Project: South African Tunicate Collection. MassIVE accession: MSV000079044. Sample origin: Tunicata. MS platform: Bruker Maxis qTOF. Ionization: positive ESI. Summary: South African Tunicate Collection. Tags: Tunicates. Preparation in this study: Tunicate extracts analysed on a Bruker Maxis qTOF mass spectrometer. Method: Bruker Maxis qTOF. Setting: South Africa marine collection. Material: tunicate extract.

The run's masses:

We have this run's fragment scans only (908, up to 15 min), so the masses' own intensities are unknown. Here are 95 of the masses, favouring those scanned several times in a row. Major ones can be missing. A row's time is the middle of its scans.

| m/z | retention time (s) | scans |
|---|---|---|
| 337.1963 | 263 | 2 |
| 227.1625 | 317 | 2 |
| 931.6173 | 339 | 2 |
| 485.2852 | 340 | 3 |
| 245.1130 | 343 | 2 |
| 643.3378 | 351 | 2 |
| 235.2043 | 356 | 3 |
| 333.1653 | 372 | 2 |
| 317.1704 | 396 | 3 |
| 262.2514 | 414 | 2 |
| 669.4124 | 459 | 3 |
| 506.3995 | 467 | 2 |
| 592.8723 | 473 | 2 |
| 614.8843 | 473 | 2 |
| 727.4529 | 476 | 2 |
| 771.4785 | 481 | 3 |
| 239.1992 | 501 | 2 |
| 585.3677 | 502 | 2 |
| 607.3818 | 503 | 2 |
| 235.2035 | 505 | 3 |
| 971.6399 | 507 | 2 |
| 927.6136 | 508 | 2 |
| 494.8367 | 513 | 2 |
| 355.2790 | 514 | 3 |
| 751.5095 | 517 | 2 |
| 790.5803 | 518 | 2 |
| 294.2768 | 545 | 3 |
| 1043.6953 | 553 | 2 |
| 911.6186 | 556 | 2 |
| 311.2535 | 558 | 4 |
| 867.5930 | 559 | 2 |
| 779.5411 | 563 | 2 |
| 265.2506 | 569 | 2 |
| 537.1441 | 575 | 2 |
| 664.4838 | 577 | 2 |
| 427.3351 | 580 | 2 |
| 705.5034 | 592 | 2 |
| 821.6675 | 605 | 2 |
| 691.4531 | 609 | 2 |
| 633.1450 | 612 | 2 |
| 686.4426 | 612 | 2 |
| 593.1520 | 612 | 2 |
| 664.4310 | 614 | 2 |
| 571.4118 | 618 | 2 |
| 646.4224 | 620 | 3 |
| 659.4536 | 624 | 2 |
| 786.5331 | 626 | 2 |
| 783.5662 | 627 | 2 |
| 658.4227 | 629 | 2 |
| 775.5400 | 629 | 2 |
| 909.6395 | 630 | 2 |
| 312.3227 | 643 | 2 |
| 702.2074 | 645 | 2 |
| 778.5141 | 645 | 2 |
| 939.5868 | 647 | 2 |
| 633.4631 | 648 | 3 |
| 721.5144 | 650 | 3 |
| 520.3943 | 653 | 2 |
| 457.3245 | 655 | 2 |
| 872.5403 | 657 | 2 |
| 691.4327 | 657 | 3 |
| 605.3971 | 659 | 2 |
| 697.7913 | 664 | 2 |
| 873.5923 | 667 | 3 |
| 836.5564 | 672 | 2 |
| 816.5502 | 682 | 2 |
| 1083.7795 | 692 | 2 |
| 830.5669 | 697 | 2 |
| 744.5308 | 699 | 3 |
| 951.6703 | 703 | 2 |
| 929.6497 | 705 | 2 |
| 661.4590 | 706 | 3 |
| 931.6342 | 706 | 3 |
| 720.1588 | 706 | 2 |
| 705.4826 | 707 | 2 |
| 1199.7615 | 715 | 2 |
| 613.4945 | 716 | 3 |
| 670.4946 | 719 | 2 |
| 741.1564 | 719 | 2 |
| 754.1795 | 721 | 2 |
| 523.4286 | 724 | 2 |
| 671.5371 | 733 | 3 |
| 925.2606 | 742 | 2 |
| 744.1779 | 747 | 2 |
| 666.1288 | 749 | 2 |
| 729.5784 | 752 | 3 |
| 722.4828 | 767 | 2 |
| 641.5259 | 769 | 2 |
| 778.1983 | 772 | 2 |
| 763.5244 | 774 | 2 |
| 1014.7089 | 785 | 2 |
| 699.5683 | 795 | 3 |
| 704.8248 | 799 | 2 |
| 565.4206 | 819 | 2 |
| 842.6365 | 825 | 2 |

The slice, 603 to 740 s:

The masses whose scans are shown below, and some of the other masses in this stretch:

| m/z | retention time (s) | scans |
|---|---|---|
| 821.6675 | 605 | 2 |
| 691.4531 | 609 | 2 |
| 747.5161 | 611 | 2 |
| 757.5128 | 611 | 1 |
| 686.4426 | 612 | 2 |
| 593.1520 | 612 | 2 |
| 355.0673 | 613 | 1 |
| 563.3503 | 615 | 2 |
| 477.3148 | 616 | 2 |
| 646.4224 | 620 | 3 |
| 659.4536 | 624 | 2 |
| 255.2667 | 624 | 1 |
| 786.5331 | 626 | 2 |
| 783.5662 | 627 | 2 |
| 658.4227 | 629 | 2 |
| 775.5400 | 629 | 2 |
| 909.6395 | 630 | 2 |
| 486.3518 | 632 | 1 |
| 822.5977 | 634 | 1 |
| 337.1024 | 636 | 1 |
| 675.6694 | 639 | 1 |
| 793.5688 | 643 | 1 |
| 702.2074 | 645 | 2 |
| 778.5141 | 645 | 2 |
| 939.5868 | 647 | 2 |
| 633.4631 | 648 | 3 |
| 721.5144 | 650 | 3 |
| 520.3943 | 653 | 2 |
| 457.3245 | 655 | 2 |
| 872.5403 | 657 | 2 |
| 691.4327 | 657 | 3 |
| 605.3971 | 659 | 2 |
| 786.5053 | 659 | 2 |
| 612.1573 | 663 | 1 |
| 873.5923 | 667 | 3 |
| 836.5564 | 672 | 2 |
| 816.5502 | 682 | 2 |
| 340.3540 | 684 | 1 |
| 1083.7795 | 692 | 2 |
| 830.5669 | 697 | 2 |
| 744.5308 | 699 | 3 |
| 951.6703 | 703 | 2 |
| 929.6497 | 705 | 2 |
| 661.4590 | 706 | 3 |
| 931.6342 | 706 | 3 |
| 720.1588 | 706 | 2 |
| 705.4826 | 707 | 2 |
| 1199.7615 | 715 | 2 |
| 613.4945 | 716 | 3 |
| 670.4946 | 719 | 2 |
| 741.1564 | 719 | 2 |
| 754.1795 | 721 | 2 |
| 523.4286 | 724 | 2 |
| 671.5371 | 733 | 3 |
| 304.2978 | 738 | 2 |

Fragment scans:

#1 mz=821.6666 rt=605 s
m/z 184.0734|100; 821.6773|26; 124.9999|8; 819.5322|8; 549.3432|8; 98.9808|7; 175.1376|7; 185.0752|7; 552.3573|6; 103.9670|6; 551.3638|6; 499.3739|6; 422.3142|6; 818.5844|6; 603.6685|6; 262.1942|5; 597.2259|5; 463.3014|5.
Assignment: Best ion formula, uncertain: C45H94N2O8P+. This scan alone may not settle the call.
Annotated peaks: 821.6773: C45H94N2O8P+ precursor; 499.3739: C25H56O7P+; 184.0734: C5H15NO4P+; 124.9999: C2H6O4P+

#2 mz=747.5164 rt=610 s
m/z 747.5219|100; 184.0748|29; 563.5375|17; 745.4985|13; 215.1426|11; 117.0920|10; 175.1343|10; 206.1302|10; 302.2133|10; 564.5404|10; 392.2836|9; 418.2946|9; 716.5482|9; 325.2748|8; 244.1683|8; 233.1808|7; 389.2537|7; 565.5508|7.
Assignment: By mass alone: 117.0920 C6H13O2+. Candidate ion formulas, none certain: C40H76O10P+, score 0.42. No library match.

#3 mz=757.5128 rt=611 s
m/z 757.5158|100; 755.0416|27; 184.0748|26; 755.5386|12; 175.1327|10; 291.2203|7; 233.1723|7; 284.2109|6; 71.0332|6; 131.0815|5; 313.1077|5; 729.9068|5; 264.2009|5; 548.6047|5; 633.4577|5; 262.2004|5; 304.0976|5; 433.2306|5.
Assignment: Best ion formula, uncertain: C40H74N2O9P+.
Annotated peaks: 757.5158: C40H74N2O9P+ precursor; 633.4577: C33H66N2O7P+; 433.2306: C16H38N2O9P+; 262.2004: C13H28NO4+; 175.1327: C9H19O3+; 131.0815: C5H11N2O2+

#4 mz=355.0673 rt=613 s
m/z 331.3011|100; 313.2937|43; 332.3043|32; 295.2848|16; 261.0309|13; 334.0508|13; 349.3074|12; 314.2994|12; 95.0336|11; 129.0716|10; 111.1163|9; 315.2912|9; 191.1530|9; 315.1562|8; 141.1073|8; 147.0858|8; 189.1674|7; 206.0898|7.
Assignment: By mass alone: 111.1163 C8H15+. No formula scored well. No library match.

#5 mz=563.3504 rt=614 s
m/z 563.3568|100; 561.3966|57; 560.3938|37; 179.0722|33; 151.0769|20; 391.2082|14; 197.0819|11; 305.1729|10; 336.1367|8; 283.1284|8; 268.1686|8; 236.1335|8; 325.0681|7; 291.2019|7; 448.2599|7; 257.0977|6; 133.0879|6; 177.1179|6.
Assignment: Best ion formula, uncertain: C30H52NaO8+. This scan alone may not settle the call.

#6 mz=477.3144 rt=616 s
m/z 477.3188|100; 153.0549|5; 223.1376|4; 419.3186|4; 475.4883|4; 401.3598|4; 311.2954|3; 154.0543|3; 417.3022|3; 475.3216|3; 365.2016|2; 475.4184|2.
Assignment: Best ion formula, uncertain: C26H46NaO6+. This scan alone may not settle the call.

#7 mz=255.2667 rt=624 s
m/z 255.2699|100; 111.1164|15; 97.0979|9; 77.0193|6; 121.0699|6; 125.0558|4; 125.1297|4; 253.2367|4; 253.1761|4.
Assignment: Best ion formula, uncertain: C17H35O+. This scan alone may not settle the call.

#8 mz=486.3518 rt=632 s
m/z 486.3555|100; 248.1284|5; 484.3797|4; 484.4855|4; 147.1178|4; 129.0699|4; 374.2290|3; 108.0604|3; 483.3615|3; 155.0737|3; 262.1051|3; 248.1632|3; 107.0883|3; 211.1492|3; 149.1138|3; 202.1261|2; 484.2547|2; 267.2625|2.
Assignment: Best ion formula, uncertain: C28H49NNaO4+. Another ion of the same compound would help confirm this.
Annotated peaks: 486.3555: C28H49NNaO4+ precursor; 374.2290: C20H33NNaO4+; 262.1051: C12H17NNaO4+; 248.1284: C14H18NO3+; 211.1492: C16H19+; 147.1178: C11H15+; 129.0699: C10H9+

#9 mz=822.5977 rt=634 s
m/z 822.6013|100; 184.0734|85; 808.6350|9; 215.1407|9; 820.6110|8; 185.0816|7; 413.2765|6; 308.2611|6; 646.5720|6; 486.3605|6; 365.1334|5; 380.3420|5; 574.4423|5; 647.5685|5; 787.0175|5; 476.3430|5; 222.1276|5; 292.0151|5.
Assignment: Best ion formula, uncertain: C47H85NO8P+.
Annotated peaks: 822.6013: C47H85NO8P+ precursor; 574.4423: C35H61NO3P+; 308.2611: C19H34NO2+; 185.0816: C9H13O4+; 184.0734: C5H15NO4P+

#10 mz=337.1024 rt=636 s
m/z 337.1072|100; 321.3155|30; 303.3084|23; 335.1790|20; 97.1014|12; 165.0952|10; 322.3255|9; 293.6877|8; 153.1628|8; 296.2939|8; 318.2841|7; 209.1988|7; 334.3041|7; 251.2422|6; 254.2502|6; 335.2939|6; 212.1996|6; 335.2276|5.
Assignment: By mass alone: 153.1628 C11H21+, 97.1014 C7H13+. No formula scored well. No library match.

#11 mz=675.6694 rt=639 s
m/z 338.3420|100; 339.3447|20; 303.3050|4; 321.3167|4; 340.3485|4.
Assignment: The ion is C44H87N2O2+. Likely class: Fatty Acyls.
Annotated peaks: 338.3420: C22H44NO+; 321.3167: C22H41O+; 303.3050: C22H39+

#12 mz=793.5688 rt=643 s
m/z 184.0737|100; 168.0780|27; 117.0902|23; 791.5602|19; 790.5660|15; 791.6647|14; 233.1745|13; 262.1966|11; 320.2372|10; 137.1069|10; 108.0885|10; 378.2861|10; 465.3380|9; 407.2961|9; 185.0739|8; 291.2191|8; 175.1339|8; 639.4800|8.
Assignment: Tentatively the lipid PS 35:1 (C41H78NO10P, [M+NH4]+).
Annotated peaks: 465.3380: C24H50O6P+; 378.2861: C19H40NO6+; 233.1745: C12H25O4+; 184.0737: C5H15NO4P+; 175.1339: C9H19O3+; 168.0780: C5H15NO3P+; 137.1069: C8H13N2+; 117.0902: C6H13O2+

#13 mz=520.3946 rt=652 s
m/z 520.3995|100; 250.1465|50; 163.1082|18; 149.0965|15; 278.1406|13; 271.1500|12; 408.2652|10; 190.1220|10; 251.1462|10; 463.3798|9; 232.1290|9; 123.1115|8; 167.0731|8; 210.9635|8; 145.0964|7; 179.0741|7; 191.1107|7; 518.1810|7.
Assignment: Best ion formula, uncertain: C31H54NO5+. This scan alone may not settle the call.

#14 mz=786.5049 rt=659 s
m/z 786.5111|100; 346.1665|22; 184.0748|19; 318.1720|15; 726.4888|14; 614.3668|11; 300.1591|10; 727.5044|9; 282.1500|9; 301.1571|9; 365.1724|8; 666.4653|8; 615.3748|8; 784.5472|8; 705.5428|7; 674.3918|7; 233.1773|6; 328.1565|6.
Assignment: Level 4: C45H73NO8P+.
Annotated peaks: 786.5111: C45H73NO8P+ precursor; 727.5044: C44H72O6P+ (loss of CHNO2); 726.4888: C43H69NO6P+ (loss of C2H4O2); 666.4653: C41H65NO4P+; 346.1665: C19H24NO5+; 328.1565: C19H22NO4+; 318.1720: C18H24NO4+; 282.1500: C18H20NO2+

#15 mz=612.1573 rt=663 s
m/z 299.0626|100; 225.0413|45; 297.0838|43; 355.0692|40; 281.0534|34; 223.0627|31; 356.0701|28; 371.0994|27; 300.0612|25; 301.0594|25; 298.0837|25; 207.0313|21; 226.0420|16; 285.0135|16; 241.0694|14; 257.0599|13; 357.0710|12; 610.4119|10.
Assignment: No formula scored well. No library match. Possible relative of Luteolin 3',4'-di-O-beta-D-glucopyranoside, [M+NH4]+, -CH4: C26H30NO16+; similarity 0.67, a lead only.

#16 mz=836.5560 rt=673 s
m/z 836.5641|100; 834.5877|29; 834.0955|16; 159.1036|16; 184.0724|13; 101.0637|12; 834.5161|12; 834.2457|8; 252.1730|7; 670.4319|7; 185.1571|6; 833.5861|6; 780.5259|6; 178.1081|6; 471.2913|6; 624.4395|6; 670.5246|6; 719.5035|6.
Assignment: Best ion formula, uncertain: C45H84KNO8P+. Another ion of the same compound would help confirm this.

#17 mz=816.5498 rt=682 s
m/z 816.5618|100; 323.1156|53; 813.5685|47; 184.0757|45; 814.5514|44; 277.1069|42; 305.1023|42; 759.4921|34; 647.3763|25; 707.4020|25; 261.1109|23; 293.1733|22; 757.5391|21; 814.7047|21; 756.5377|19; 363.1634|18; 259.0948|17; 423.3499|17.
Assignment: Precursor ion composition C47H79NO8P+; no structure assigned.
Annotated peaks: 816.5618: C47H79NO8P+ precursor; 759.4921: C44H72O8P+ (loss of C3H7N); 756.5377: C45H75NO6P+ (loss of C2H4O2); 647.3763: C36H56O8P+; 423.3499: C26H47O4+; 293.1733: C17H25O4+; 259.0948: C8H20O7P+; 184.0757: C12H10NO+

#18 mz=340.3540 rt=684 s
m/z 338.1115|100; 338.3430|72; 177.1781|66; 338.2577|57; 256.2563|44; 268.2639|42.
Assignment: The ion is C22H46NO+. This scan alone may not settle the call.

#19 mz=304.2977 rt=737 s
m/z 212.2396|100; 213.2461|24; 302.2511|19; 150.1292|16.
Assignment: The ion is C21H38N+. This scan alone may not settle the call.

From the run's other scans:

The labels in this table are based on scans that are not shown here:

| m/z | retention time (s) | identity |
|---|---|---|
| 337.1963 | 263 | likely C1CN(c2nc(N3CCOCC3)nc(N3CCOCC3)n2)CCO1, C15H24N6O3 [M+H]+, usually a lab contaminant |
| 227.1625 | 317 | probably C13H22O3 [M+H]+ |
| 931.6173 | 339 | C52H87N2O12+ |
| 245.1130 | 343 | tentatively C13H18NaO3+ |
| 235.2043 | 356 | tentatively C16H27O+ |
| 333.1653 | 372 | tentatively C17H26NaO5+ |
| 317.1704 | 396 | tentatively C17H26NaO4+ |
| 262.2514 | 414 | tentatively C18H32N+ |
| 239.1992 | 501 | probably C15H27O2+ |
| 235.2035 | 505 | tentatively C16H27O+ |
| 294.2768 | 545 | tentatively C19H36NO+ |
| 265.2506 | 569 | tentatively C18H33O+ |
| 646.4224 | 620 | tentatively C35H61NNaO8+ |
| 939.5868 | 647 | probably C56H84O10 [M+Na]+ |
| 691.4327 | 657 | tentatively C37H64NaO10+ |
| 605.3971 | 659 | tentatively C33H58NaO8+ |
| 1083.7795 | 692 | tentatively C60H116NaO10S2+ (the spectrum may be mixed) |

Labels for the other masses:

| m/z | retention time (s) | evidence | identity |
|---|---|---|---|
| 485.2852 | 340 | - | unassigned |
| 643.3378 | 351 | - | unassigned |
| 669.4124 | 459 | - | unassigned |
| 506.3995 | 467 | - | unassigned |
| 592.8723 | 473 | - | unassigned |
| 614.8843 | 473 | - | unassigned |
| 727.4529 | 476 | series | probably a PEG-type polymer or detergent, in a series 44.026 Da apart in neutral mass |
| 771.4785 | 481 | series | probably a PEG-type polymer or detergent, in a series 44.026 Da apart in neutral mass |
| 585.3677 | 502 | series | probably a PEG-type polymer or detergent, in a series 44.026 Da apart in neutral mass |
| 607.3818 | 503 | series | probably a PEG-type polymer or detergent, in a series 44.026 Da apart in neutral mass |
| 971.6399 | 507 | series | probably a PEG-type polymer or detergent, in a series 44.026 Da apart in neutral mass |
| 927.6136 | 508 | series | probably a PEG-type polymer or detergent, in a series 44.026 Da apart in neutral mass |
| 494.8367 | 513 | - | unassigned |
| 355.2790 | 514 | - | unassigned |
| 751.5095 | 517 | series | probably a PEG-type polymer or detergent, in a series 44.026 Da apart in neutral mass |
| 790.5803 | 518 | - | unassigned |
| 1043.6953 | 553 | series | probably a PEG-type polymer or detergent, in a series 44.026 Da apart in neutral mass |
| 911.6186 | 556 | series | probably a PEG-type polymer or detergent, in a series 44.026 Da apart in neutral mass |
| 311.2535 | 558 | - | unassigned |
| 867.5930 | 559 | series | probably a PEG-type polymer or detergent, in a series 44.026 Da apart in neutral mass |
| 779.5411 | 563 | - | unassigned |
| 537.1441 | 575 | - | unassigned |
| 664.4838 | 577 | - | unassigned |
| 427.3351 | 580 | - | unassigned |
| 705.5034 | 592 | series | probably a PEG-type polymer or detergent, in a series 44.026 Da apart in neutral mass |
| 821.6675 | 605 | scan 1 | tentatively C45H94N2O8P+ |
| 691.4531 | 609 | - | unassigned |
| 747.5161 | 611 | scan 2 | unassigned |
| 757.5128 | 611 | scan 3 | tentatively C40H74N2O9P+ |
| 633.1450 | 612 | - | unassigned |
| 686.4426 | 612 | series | probably a PEG-type polymer or detergent, in a series 44.026 Da apart in neutral mass |
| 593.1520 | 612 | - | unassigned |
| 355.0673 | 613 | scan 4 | unassigned |
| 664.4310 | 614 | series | probably a PEG-type polymer or detergent, in a series 44.026 Da apart in neutral mass |
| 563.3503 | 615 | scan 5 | tentatively C30H52NaO8+ |
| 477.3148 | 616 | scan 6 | tentatively C26H46NaO6+ |
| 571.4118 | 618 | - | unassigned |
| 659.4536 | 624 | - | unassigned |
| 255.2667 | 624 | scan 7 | tentatively C17H35O+ |
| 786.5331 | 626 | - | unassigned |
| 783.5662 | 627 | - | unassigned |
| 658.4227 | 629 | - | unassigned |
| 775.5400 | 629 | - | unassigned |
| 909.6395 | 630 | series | probably a PEG-type polymer or detergent, in a series 44.026 Da apart in neutral mass |
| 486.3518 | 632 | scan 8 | tentatively C28H49NNaO4+ |
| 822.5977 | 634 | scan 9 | tentatively C47H85NO8P+ |
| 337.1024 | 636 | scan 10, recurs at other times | unassigned (perhaps background, or a peak's tail) |
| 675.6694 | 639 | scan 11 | C44H87N2O2+ |
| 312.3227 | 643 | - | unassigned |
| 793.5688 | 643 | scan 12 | tentatively PS 35:1, C41H78NO10P [M+NH4]+ |
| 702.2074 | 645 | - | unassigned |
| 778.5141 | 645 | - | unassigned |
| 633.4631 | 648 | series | probably a PEG-type polymer or detergent, in a series 44.026 Da apart in neutral mass |
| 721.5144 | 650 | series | probably a PEG-type polymer or detergent, in a series 44.026 Da apart in neutral mass |
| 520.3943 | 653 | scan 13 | tentatively C31H54NO5+ |
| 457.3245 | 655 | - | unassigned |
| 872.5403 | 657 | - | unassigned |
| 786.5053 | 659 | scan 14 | C45H73NO8P+ |
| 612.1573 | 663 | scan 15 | unassigned |
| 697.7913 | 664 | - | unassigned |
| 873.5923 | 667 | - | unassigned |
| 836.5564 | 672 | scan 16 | tentatively C45H84KNO8P+ |
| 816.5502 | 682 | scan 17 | C47H79NO8P+ |
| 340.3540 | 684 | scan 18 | probably C22H46NO+ |
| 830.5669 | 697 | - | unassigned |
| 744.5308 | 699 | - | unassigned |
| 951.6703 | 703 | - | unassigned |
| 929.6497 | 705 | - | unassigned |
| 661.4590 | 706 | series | probably a PEG-type polymer or detergent, in a series 44.026 Da apart in neutral mass |
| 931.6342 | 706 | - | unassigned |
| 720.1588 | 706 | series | probably a PEG-type polymer or detergent, in a series 44.026 Da apart in neutral mass |
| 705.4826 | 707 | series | probably a PEG-type polymer or detergent, in a series 44.026 Da apart in neutral mass |
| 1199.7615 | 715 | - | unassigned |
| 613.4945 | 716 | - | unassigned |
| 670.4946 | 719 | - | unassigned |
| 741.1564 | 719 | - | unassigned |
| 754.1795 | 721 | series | probably a PEG-type polymer or detergent, in a series 44.026 Da apart in neutral mass |
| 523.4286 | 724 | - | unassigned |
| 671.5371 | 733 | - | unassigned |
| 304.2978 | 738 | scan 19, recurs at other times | probably C21H38N+ (perhaps background, or a peak's tail) |
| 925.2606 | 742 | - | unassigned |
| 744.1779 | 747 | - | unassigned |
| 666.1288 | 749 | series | probably a PEG-type polymer or detergent, in a series 44.026 Da apart in neutral mass |
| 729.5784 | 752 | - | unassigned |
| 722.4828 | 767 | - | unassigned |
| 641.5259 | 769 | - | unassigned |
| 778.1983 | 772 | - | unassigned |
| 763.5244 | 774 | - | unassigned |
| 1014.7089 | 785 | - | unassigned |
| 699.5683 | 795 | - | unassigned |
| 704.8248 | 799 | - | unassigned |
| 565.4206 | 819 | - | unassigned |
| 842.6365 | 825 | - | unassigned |